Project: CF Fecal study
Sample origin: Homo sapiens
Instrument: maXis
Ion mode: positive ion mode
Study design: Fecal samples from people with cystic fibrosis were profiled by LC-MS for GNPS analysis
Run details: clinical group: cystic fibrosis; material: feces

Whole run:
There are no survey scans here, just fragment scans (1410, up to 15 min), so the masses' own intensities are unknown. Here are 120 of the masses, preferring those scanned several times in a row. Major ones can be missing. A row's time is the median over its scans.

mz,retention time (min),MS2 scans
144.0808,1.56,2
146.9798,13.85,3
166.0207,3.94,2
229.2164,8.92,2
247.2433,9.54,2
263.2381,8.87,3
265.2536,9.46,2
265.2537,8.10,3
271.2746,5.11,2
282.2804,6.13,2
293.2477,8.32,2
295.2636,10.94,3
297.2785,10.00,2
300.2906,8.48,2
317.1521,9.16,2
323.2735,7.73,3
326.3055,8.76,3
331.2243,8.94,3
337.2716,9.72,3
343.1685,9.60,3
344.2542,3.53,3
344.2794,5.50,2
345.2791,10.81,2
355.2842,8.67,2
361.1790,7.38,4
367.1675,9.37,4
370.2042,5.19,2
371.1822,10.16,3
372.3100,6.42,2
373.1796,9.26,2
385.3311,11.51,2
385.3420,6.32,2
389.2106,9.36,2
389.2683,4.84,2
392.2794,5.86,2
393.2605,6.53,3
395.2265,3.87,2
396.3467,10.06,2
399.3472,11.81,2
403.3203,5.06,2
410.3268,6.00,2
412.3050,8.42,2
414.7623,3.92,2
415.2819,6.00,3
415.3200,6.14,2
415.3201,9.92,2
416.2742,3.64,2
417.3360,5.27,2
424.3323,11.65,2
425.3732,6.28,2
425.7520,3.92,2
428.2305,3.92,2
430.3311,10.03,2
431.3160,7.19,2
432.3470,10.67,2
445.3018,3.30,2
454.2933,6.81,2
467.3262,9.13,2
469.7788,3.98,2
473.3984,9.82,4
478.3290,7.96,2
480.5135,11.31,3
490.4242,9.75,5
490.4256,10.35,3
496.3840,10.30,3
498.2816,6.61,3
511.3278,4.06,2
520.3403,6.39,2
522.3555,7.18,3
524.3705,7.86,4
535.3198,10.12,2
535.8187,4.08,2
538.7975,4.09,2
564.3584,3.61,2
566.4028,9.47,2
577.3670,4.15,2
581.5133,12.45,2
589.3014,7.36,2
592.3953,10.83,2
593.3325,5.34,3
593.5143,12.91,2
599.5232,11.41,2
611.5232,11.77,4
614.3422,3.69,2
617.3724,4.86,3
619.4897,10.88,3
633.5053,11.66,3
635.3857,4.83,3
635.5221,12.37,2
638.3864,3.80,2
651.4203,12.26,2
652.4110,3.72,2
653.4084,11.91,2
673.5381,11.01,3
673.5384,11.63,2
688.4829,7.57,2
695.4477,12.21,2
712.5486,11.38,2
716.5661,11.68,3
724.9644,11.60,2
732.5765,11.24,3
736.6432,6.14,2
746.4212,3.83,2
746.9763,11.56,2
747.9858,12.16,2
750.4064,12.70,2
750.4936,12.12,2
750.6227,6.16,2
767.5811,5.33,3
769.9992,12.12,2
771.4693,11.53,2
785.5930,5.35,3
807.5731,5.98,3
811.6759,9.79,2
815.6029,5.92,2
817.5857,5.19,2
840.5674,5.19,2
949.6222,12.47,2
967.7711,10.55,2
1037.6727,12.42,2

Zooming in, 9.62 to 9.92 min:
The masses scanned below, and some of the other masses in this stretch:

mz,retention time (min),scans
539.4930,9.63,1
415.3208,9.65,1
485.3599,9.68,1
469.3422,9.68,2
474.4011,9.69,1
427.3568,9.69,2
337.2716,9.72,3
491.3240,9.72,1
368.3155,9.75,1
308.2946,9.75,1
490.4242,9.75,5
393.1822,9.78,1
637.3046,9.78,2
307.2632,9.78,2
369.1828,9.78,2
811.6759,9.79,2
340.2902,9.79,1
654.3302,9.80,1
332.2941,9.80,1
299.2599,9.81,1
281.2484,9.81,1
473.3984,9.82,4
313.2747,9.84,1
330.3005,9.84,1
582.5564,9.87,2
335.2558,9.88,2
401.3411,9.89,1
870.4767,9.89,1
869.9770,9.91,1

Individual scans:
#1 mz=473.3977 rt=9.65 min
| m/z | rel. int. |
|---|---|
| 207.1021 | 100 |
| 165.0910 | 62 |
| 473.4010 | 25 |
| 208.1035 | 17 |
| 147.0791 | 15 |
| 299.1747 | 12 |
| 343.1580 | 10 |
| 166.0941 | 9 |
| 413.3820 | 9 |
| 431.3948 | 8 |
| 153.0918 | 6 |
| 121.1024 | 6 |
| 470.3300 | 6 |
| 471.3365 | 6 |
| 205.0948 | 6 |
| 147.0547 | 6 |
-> [M+H]+ of C31H52O3; probably alpha-TOCHOPHERYL ACETATE, CC(=O)Oc1c(C)c(C)c2c(c1C)CCC(C)(CCCC(C)CCCC(C)CCCC(C)C)O2 or a near isomer. This scan alone may not settle the call. (p = 0.82).
Peak formulas, by exact mass:
  153.0918 C9H13O2+
  165.0910 C10H13O2+
  207.1021 C12H15O3+
  473.4010 C31H53O3+ (precursor)
Ranked candidates for C31H52O3 [M+H]+:
  alpha-TOCHOPHERYL ACETATE, CC(=O)Oc1c(C)c(C)c2c(c1C)CCC(C)(CCCC(C)CCCC(C)CCCC(C)C)O2 0.47
  CC(=O)Oc1c(C)c(C)c2c(c1C)CCC(C)(CCCCC(C)CCCC(C)CCC(C)C)O2 0.15
  CCC(CCCC(C)CCCC(C)C)CCC1(C)CCc2c(C)c(OC(C)=O)c(C)c(C)c2O1 0.04
  CCC(C)CCCC(C)CCCC(C)CCC1(C)CCc2c(C)c(OC(C)=O)c(C)c(C)c2O1 0.03
  none of these 0.31

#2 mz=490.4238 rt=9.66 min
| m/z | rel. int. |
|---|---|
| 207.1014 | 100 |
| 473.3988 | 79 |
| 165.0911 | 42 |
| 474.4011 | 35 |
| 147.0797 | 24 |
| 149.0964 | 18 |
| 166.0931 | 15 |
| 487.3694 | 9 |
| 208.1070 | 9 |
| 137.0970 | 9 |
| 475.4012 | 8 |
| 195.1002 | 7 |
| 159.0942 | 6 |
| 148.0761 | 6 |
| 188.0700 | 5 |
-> Comes out with scan 1, and together they fit one molecule, C31H52O3, as [M+H]+ there and [M+NH4]+ here. [M+NH4]+ of C31H52O3; probably alpha-TOCHOPHERYL ACETATE, CC(=O)Oc1c(C)c(C)c2c(c1C)CCC(C)(CCCC(C)CCCC(C)CCCC(C)C)O2 or a near isomer. (p = 0.78). Likely class: Prenol lipids.
Peak formulas, by exact mass:
  147.0797 C10H11O+
  149.0964 C10H13O+
  165.0911 C10H13O2+
  207.1014 C12H15O3+
  473.3988 C31H53O3+ (loss of NH3)

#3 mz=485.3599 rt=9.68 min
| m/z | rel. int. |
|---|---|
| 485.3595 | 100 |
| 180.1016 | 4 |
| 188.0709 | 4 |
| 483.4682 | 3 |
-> The ion is C29H50NaO4+. This ion alone may not settle the call.

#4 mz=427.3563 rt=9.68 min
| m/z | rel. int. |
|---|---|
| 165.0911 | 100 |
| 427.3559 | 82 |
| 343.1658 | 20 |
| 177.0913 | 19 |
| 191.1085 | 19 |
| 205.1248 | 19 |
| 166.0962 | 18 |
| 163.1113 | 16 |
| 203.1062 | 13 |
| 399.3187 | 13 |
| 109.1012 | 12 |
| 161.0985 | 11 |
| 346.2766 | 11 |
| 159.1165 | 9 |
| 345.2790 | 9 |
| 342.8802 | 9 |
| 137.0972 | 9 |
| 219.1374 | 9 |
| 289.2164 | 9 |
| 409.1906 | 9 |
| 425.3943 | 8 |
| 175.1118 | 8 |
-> C29H47O2+; most likely C29H46O2 as [M+H]+. No structure assigned. This scan alone may not settle the call. (p = 0.90).
Peak formulas, by exact mass:
  109.1012 C8H13+
  159.1165 C12H15+
  163.1113 C11H15O+
  165.0911 C10H13O2+
  175.1118 C12H15O+
  177.0913 C11H13O2+
  203.1062 C13H15O2+
  219.1374 C14H19O2+
  289.2164 C19H29O2+ (loss of C10H18)
  345.2790 C23H37O2+ (loss of C6H10)
  427.3559 C29H47O2+ (precursor)
Ranked candidates for C29H46O2 [M+H]+:
  CC(C)=CCCC(C)=CCCC(C)CCCC1(C)CCc2c(C)c(O)c(C)c(C)c2O1 0.35
  C=CC(C(C)CCC=C(C)CCCC(C)C)C1(C)CCc2c(C)c(O)c(C)c(C)c2O1 0.09
  Cc1c(C)c2c(c(C)c1O)CCC(C)(CCCC(C)CC=CC(C)C=CCC(C)C)O2 0.08
  CC(C)=CCCC(C)CCCC(C)=CCCC1(C)CCc2c(C)c(O)c(C)c(C)c2O1 (in silico) 0.03
  none of these 0.45

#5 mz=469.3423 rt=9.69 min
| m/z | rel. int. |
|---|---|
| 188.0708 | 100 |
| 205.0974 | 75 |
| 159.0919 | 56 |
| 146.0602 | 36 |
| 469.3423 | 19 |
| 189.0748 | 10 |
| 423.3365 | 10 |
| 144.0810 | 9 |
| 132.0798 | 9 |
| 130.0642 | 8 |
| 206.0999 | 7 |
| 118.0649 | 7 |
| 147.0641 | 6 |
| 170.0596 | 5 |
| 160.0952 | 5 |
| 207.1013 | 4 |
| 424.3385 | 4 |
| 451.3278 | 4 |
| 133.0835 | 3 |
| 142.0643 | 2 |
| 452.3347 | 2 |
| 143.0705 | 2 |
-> C29H45N2O3+; most likely C29H44N2O3 as [M+H]+. No structure assigned. (p = 0.97). Likely class: Carboxylic acids and derivatives.
Peak formulas, by exact mass:
  118.0649 C8H8N+
  130.0642 C9H8N+
  132.0798 C9H10N+
  144.0810 C10H10N+
  146.0602 C9H8NO+
  159.0919 C10H11N2+
  170.0596 C11H8NO+
  188.0708 C11H10NO2+
  205.0974 C11H13N2O2+
  423.3365 C28H43N2O+ (loss of CH2O2)
  469.3423 C29H45N2O3+ (precursor)

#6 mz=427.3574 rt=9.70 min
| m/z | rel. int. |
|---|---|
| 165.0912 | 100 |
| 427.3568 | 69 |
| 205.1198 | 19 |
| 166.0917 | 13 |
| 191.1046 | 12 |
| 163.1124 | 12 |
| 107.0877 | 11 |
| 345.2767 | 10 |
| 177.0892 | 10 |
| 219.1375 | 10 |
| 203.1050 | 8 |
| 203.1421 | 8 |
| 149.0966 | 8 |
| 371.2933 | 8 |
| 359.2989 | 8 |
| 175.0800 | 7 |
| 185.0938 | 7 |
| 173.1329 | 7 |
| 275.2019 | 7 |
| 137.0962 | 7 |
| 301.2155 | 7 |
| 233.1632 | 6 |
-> C29H47O2+; most likely C29H46O2 as [M+H]+. No structure assigned. (p = 0.89). Likely class: Prenol lipids.
Peak formulas, by exact mass:
  137.0962 C9H13O+
  149.0966 C10H13O+
  163.1124 C11H15O+
  165.0912 C10H13O2+
  173.1329 C13H17+
  203.1421 C14H19O+
  219.1375 C14H19O2+
  275.2019 C18H27O2+ (loss of C11H20)
  301.2155 C20H29O2+ (loss of C9H18)
  345.2767 C23H37O2+ (loss of C6H10)
  371.2933 C25H39O2+ (loss of C4H8)
  427.3568 C29H47O2+ (precursor)
Ranked candidates for C29H46O2 [M+H]+:
  CC(C)=CCCC(C)=CCCC(C)CCCC1(C)CCc2c(C)c(O)c(C)c(C)c2O1 0.35
  Cc1c(C)c2c(c(C)c1O)CCC(C)(CCCC(C)CC=CC(C)C=CCC(C)C)O2 0.17
  C=CC(C(C)CCC=C(C)CCCC(C)C)C1(C)CCc2c(C)c(O)c(C)c(C)c2O1 0.09
  none of these 0.39

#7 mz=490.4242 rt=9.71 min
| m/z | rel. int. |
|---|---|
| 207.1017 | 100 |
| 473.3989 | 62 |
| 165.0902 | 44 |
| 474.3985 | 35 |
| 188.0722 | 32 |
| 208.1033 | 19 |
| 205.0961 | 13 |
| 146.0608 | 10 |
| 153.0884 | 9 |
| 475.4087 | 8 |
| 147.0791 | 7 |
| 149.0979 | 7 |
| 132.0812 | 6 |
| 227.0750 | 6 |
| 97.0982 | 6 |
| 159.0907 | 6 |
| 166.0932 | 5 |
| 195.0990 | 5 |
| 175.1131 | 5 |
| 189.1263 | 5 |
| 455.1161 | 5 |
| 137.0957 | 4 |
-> Appears at about the same time as scan 1, and together they fit one molecule, C31H52O3, as [M+H]+ there and [M+NH4]+ here. That would make the ion C31H56NO3+.
Peak formulas, by exact mass:
  132.0812 C9H10N+
  137.0957 C9H13O+
  146.0608 C9H8NO+
  165.0902 C10H13O2+
  189.1263 C13H17O+
  207.1017 C12H15O3+
  473.3989 C31H53O3+ (loss of NH3)

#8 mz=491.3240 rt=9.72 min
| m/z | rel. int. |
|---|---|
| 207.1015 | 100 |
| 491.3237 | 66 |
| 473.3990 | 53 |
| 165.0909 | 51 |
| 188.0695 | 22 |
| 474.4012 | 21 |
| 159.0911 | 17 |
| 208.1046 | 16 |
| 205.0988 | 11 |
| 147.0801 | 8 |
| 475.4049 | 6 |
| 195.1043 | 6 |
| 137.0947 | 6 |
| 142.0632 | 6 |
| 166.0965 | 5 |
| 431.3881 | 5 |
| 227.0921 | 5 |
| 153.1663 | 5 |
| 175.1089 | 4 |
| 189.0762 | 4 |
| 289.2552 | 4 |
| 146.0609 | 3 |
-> Appears at about the same time as scan 5, and together they fit one molecule, C29H44N2O3, as [M+H]+ there and [M+Na]+ here. That would make the ion C29H44N2NaO3+.
Peak formulas, by exact mass:
  142.0632 C8H9NNa+
  147.0801 C10H11O+
  159.0911 C10H11N2+
  165.0909 C10H13O2+
  175.1089 C10H16NaO+
  188.0695 C11H10NO2+
  207.1015 C12H15O3+
  491.3237 C29H44N2NaO3+ (precursor)

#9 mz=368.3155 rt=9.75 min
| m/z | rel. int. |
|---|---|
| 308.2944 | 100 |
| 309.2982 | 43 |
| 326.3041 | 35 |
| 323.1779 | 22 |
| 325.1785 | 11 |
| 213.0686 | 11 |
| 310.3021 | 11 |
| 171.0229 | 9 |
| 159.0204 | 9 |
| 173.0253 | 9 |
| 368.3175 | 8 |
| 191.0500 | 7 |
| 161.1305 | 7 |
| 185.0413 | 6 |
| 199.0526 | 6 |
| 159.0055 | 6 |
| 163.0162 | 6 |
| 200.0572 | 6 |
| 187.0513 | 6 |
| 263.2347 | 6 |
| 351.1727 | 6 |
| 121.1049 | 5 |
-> The ion is C22H42NO3+. (p = 0.98).
Peak formulas, by exact mass:
  308.2944 C20H38NO+ (loss of C2H4O2)
  326.3041 C20H40NO2+ (loss of C2H2O)
  368.3175 C22H42NO3+ (precursor)

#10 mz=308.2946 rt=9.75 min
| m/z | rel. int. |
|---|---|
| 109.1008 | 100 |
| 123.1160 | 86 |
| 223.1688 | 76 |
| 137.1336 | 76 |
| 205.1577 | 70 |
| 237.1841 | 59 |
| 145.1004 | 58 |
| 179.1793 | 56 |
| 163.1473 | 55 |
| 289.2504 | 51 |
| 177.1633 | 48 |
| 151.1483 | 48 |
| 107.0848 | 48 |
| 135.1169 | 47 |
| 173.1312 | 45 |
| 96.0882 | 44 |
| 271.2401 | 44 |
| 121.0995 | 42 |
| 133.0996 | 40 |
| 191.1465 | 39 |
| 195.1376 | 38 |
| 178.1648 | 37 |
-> Ion formula probably C20H38NO+.

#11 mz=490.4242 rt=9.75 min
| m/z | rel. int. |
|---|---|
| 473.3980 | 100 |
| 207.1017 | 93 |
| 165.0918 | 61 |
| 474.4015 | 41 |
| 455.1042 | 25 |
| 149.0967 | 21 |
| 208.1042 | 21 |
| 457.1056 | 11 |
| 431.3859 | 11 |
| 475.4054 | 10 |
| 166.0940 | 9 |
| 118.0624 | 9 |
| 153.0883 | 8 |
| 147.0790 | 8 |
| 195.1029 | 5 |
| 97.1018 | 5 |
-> Appears at about the same time as scan 1, and the two masses fit one molecule, C31H52O3, as [M+H]+ there and [M+NH4]+ here. [M+NH4]+ of C31H52O3; probably alpha-TOCHOPHERYL ACETATE, CC(=O)Oc1c(C)c(C)c2c(c1C)CCC(C)(CCCC(C)CCCC(C)CCCC(C)C)O2 or a near isomer. (p = 0.78). Likely class: Prenol lipids.
Peak formulas, by exact mass:
  97.1018 C7H13+
  149.0967 C10H13O+
  165.0918 C10H13O2+
  207.1017 C12H15O3+
  431.3859 C29H51O2+ (loss of C2H5NO)
  473.3980 C31H53O3+ (loss of NH3)

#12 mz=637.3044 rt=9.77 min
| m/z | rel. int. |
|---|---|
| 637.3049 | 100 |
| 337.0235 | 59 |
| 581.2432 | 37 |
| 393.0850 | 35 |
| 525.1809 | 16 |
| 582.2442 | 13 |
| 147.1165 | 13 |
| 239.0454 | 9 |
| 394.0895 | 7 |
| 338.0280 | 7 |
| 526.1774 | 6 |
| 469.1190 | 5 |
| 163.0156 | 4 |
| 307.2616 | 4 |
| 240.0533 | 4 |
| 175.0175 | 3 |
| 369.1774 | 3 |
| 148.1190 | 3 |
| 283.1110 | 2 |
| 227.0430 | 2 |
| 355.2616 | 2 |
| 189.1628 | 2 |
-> Ion formula probably C33H51O8P2+. (p = 0.58).
Peak formulas, by exact mass:
  147.1165 C11H15+
  163.0156 C5H8O4P+
  307.2616 C20H35O2+
  337.0235 C11H15O8P2+
  393.0850 C15H23O8P2+
  469.1190 C21H27O8P2+ (loss of C12H24)
  525.1809 C25H35O8P2+ (loss of C8H16)
  581.2432 C29H43O8P2+ (loss of C4H8)
  637.3049 C33H51O8P2+ (precursor)
Ranked candidates for C33H50O8P2 [M+H]+:
  CC(C)(C)c1ccc(OP2(=O)OCC3(CO2)COP(=O)(Oc2ccc(C(C)(C)C)cc2C(C)(C)C)OC3)c(C(C)(C)C)c1 0.47
  none of these 0.53

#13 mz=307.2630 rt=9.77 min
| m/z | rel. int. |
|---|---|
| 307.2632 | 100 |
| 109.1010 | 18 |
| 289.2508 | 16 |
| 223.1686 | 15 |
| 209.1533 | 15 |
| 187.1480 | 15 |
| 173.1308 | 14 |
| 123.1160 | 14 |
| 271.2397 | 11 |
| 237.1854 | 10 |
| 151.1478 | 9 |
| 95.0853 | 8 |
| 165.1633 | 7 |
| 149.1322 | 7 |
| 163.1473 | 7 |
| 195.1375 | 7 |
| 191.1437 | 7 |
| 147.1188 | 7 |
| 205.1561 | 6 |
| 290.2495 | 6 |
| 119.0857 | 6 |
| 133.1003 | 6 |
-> [M+H]+ of FA 20:3, C20H34O2. (p = 0.93).
Peak formulas, by exact mass:
  95.0853 C7H11+
  109.1010 C8H13+ (loss of C12H22O2)
  119.0857 C9H11+ (loss of C11H24O2)
  123.1160 C9H15+ (loss of C11H20O2)
  133.1003 C10H13+ (loss of C10H22O2)
  149.1322 C11H17+ (loss of C9H18O2)
  151.1478 C11H19+ (loss of C9H16O2)
  163.1473 C12H19+ (loss of C8H16O2)
  165.1633 C12H21+ (loss of C8H14O2)
  191.1437 C13H19O+ (loss of C7H16O)
  195.1375 C12H19O2+ (loss of C8H16)
  209.1533 C13H21O2+ (loss of C7H14)
  223.1686 C14H23O2+ (loss of C6H12)
  237.1854 C15H25O2+ (loss of C5H10)
  289.2508 C20H33O+ (loss of H2O)
  307.2632 C20H35O2+ (precursor)

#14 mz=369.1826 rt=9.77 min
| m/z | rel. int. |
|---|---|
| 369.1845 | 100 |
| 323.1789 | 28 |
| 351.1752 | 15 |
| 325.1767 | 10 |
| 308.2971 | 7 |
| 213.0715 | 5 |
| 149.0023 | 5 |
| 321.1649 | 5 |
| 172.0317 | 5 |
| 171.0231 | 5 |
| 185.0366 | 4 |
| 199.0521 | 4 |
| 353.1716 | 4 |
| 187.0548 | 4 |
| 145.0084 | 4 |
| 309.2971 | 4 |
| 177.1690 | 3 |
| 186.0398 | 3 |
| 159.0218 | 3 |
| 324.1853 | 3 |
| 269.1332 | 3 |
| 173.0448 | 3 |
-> No annotation.

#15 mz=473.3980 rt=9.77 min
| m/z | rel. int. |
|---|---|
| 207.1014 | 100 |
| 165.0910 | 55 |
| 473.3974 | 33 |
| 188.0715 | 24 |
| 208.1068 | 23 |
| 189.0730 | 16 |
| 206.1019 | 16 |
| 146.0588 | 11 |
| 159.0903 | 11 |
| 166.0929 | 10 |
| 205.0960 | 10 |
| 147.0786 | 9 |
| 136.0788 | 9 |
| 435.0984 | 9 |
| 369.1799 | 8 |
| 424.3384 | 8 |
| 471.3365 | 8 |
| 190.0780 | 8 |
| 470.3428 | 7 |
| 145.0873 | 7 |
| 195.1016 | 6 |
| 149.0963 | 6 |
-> [M+H]+ of C31H52O3; a weak lead is alpha-TOCHOPHERYL ACETATE, CC(=O)Oc1c(C)c(C)c2c(c1C)CCC(C)(CCCC(C)CCCC(C)CCCC(C)C)O2 or something close to it. (p = 0.58). Likely class: Prenol lipids.
Peak formulas, by exact mass:
  149.0963 C10H13O+
  165.0910 C10H13O2+
  195.1016 C11H15O3+
  207.1014 C12H15O3+
  473.3974 C31H53O3+ (precursor)

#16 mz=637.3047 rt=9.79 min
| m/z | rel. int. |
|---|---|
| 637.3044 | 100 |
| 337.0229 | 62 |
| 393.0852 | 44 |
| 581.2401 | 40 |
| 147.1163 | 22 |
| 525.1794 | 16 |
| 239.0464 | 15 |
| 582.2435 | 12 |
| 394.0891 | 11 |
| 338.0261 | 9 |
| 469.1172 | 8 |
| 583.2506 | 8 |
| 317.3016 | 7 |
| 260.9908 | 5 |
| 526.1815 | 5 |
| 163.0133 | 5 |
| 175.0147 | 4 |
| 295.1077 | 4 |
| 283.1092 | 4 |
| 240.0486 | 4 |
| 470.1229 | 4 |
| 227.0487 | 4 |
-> Ion formula probably C33H51O8P2+. (p = 0.58).
Peak formulas, by exact mass:
  147.1163 C11H15+
  175.0147 C6H8O4P+
  239.0464 C11H12O4P+
  260.9908 C5H11O8P2+
  283.1092 C14H20O4P+
  337.0229 C11H15O8P2+
  393.0852 C15H23O8P2+
  469.1172 C21H27O8P2+ (loss of C12H24)
  525.1794 C25H35O8P2+ (loss of C8H16)
  581.2401 C29H43O8P2+ (loss of C4H8)
  637.3044 C33H51O8P2+ (precursor)
Ranked candidates for C33H50O8P2 [M+H]+:
  CC(C)(C)c1ccc(OP2(=O)OCC3(CO2)COP(=O)(Oc2ccc(C(C)(C)C)cc2C(C)(C)C)OC3)c(C(C)(C)C)c1 0.47
  none of these 0.53

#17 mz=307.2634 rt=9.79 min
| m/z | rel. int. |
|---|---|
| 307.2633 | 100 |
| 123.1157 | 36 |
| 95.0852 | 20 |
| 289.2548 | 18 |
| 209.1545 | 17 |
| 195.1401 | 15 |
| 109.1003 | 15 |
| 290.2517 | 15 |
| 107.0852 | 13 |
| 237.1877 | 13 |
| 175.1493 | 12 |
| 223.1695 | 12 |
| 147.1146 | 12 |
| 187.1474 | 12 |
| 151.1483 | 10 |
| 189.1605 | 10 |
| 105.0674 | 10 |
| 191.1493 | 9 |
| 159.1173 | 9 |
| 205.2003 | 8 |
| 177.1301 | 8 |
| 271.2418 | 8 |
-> The ion is C20H35O2+.

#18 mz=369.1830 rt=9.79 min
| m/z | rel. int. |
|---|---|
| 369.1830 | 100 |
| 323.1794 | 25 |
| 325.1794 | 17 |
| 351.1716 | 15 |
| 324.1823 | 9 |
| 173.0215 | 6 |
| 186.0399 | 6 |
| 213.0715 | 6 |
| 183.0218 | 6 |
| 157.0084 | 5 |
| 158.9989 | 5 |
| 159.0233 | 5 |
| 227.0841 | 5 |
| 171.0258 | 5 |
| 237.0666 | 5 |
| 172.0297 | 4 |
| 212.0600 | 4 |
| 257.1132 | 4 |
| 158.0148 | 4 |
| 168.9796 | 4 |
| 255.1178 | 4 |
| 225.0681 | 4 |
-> Ion formula probably C21H25N2O4+. This scan alone may not settle the call.

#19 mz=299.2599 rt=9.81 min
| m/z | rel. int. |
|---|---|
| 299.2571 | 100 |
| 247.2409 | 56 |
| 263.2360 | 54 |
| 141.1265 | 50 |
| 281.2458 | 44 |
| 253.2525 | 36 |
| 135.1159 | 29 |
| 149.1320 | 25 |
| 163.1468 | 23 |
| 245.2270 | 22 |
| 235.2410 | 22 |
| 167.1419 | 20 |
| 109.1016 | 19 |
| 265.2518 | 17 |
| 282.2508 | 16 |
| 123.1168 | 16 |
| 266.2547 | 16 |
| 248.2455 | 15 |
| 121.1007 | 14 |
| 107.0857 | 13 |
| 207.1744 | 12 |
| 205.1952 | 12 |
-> Ion formula probably C18H35O3+. This scan alone may not settle the call. (p = 0.71).
Peak formulas, by exact mass:
  107.0857 C8H11+
  109.1016 C8H13+ (loss of C10H22O3)
  121.1007 C9H13+
  123.1168 C9H15+ (loss of C9H20O3)
  135.1159 C10H15+
  141.1265 C9H17O+ (loss of C9H18O2)
  149.1320 C11H17+
  205.1952 C15H25+
  235.2410 C17H31+ (loss of CH2O2 + H2O)
  245.2270 C18H29+ (loss of 3 H2O)
  253.2525 C17H33O+ (loss of CH2O2)
  263.2360 C18H31O+ (loss of 2 H2O)
  281.2458 C18H33O2+ (loss of H2O)
  299.2571 C18H35O3+ (precursor)
Ranked candidates for C18H34O3 [M+H]+:
  2-oxoethyl hexadecanoate, CCCCCCCCCCCCCCCC(=O)OCC=O 0.16
  acetyl hexadecanoate, CCCCCCCCCCCCCCCC(=O)OC(C)=O 0.10
  none of these 0.74

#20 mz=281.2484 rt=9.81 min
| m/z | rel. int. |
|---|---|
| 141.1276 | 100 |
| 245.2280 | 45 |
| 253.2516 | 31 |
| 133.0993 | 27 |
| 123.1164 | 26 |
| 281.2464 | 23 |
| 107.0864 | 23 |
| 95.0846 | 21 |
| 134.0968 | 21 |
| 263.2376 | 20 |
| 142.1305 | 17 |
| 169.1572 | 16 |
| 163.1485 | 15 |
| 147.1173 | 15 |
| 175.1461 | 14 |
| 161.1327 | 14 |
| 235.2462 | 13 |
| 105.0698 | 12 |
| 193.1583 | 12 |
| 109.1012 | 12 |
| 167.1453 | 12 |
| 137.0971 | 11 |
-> The ion is C18H33O2+. (p = 1.00).
Peak formulas, by exact mass:
  95.0846 C7H11+ (loss of C11H22O2)
  105.0698 C8H9+
  107.0864 C8H11+ (loss of C10H22O2)
  109.1012 C8H13+ (loss of C10H20O2)
  123.1164 C9H15+ (loss of C9H18O2)
  141.1276 C9H17O+ (loss of C9H16O)
  147.1173 C11H15+
  163.1485 C12H19+ (loss of C6H14O2)
  193.1583 C13H21O+ (loss of C5H12O)
  253.2516 C17H33O+ (loss of CO)
  263.2376 C18H31O+ (loss of H2O)
  281.2464 C18H33O2+ (precursor)

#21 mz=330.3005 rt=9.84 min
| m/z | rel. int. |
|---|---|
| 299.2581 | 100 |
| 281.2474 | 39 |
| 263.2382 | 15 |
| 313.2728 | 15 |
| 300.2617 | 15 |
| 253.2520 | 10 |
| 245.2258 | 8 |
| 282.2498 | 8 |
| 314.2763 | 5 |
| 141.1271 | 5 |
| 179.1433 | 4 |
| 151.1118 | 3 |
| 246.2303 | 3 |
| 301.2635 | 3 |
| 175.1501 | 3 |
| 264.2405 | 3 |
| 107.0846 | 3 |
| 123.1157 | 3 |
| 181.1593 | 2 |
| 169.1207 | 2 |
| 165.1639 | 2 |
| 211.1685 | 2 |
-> C19H40NO3+; most likely C19H36O3 as [M+NH4]+. No structure assigned. (p = 0.96). Likely class: Fatty Acyls.
Peak formulas, by exact mass:
  141.1271 C9H17O+ (loss of C10H23NO2)
  245.2258 C18H29+
  253.2520 C17H33O+ (loss of C2H7NO2)
  263.2382 C18H31O+
  281.2474 C18H33O2+
  299.2581 C18H35O3+ (loss of CH5N)
  313.2728 C19H37O3+ (loss of NH3)
Ranked candidates for C19H36O3 [M+NH4]+:
  Methyl 10-oxooctadecanoate, CCCCCCCCC(=O)CCCCCCCCC(=O)OC 0.26
  Methyl 12-oxooctadecanoate, CCCCCCC(=O)CCCCCCCCCCC(=O)OC 0.05
  Methyl 9-oxooctadecanoate, CCCCCCCCCC(=O)CCCCCCCC(=O)OC 0.03
  none of these 0.66

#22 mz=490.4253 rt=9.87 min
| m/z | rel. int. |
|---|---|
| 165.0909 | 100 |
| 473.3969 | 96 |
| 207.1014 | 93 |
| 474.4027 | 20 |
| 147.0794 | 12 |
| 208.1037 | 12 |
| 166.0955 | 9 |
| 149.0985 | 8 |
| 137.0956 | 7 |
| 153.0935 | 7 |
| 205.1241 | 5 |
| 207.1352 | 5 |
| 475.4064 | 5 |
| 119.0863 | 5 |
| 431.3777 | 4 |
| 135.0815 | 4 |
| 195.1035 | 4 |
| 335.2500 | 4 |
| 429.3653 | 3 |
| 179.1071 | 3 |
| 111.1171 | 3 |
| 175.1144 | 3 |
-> This mass peaks at the same time as that of scan 1, and together they fit one molecule, C31H52O3, as [M+H]+ there and [M+NH4]+ here. [M+NH4]+ of C31H52O3; probably alpha-TOCHOPHERYL ACETATE, CC(=O)Oc1c(C)c(C)c2c(c1C)CCC(C)(CCCC(C)CCCC(C)CCCC(C)C)O2 or a near isomer. (p = 0.79). Likely class: Prenol lipids.
Peak formulas, by exact mass:
  119.0863 C9H11+
  137.0956 C9H13O+
  147.0794 C10H11O+
  165.0909 C10H13O2+
  207.1014 C12H15O3+
  473.3969 C31H53O3+ (loss of NH3)

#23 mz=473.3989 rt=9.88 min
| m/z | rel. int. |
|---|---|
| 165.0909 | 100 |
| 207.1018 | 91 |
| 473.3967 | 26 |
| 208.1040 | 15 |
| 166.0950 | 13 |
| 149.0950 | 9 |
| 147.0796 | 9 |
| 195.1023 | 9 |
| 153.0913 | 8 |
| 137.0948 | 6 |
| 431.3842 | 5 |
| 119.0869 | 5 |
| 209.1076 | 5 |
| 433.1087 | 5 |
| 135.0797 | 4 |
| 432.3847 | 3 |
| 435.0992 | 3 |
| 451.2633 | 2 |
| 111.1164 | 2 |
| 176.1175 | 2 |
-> [M+H]+ of C31H52O3; a weak lead is alpha-TOCHOPHERYL ACETATE, CC(=O)Oc1c(C)c(C)c2c(c1C)CCC(C)(CCCC(C)CCCC(C)CCCC(C)C)O2 or something close to it. (p = 0.68). Likely class: Prenol lipids.
Peak formulas, by exact mass:
  135.0797 C9H11O+
  147.0796 C10H11O+
  153.0913 C9H13O2+
  165.0909 C10H13O2+
  195.1023 C11H15O3+
  207.1018 C12H15O3+
  473.3967 C31H53O3+ (precursor)

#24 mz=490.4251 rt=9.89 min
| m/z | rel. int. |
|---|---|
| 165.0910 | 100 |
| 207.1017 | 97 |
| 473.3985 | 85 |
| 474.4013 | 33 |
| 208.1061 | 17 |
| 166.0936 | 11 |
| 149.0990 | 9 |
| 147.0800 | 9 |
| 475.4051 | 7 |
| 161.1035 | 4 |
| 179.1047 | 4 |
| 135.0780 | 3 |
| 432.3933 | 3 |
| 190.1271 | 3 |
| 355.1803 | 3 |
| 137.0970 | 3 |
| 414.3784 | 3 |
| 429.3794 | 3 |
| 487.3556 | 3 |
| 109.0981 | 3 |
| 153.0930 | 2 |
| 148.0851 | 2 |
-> This mass peaks at the same time as that of scan 1, and together they fit one molecule, C31H52O3, as [M+H]+ there and [M+NH4]+ here. [M+NH4]+ of C31H52O3; a weak lead is alpha-TOCHOPHERYL ACETATE, CC(=O)Oc1c(C)c(C)c2c(c1C)CCC(C)(CCCC(C)CCCC(C)CCCC(C)C)O2 or something close to it. This scan alone may not settle the call. (p = 0.60).
Peak formulas, by exact mass:
  147.0800 C10H11O+
  165.0910 C10H13O2+
  207.1017 C12H15O3+
  473.3985 C31H53O3+ (loss of NH3)
Ranked candidates for C31H52O3 [M+NH4]+:
  alpha-TOCHOPHERYL ACETATE, CC(=O)Oc1c(C)c(C)c2c(c1C)CCC(C)(CCCC(C)CCCC(C)CCCC(C)C)O2 0.30
  CCCCCCCCCCCCCCCCC1(C)CCc2c(C)c(OC(C)=O)c(C)c(C)c2O1 0.05
  C=C(CCCC(C)CCCC(C)CCCC(C)C)CCc1c(C)c(OC(C)=O)c(C)c(C)c1O 0.03
  none of these 0.62

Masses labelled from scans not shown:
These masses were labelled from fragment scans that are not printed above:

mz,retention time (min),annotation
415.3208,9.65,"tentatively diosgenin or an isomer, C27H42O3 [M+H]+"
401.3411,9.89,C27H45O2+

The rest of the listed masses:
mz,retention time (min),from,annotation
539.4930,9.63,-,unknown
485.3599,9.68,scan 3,probably C29H50NaO4+
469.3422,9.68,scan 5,probably C29H44N2O3 [M+H]+
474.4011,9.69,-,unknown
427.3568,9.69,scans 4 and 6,probably C29H46O2 [M+H]+
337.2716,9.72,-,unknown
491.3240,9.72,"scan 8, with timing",probably [M+Na]+ of the molecule that gives 469.3422 (C29H44N2O3)
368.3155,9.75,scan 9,C22H42NO3+
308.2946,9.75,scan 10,tentatively C20H38NO+
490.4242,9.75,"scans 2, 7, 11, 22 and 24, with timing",probably [M+NH4]+ of the molecule that gives 473.3984 (likely alpha-TOCHOPHERYL ACETATE or an isomer)
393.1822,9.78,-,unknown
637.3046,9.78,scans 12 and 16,tentatively C33H51O8P2+
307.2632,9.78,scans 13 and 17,"FA 20:3, C20H34O2 [M+H]+"
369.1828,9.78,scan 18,tentatively C21H25N2O4+
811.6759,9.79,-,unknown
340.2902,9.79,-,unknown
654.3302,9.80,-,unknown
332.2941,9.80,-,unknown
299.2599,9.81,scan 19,tentatively C18H35O3+
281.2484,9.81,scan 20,C18H33O2+
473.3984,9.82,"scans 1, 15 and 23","likely alpha-TOCHOPHERYL ACETATE or an isomer, C31H52O3 [M+H]+"
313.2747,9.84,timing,probably [M+H]+ of the molecule that gives 330.3005 (C19H36O3)
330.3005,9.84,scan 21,probably C19H36O3 [M+NH4]+
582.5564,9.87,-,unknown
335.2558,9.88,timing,probably [M+Na]+ of the molecule that gives 330.3005 (C19H36O3)
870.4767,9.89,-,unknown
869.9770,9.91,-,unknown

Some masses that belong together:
- At 9.68 min, 2 masses probably come from one molecule, C29H44N2O3: 469.3422 [M+H]+ and 491.3240 [M+Na]+.
- At 9.82 min, 2 masses probably come from one molecule, likely alpha-TOCHOPHERYL ACETATE or an isomer (C31H52O3): 473.3984 [M+H]+ and 490.4242 [M+NH4]+.
- At 9.84 min, 3 masses probably come from one molecule, C19H36O3: 330.3005 [M+NH4]+, 313.2747 [M+H]+ and 335.2558 [M+Na]+.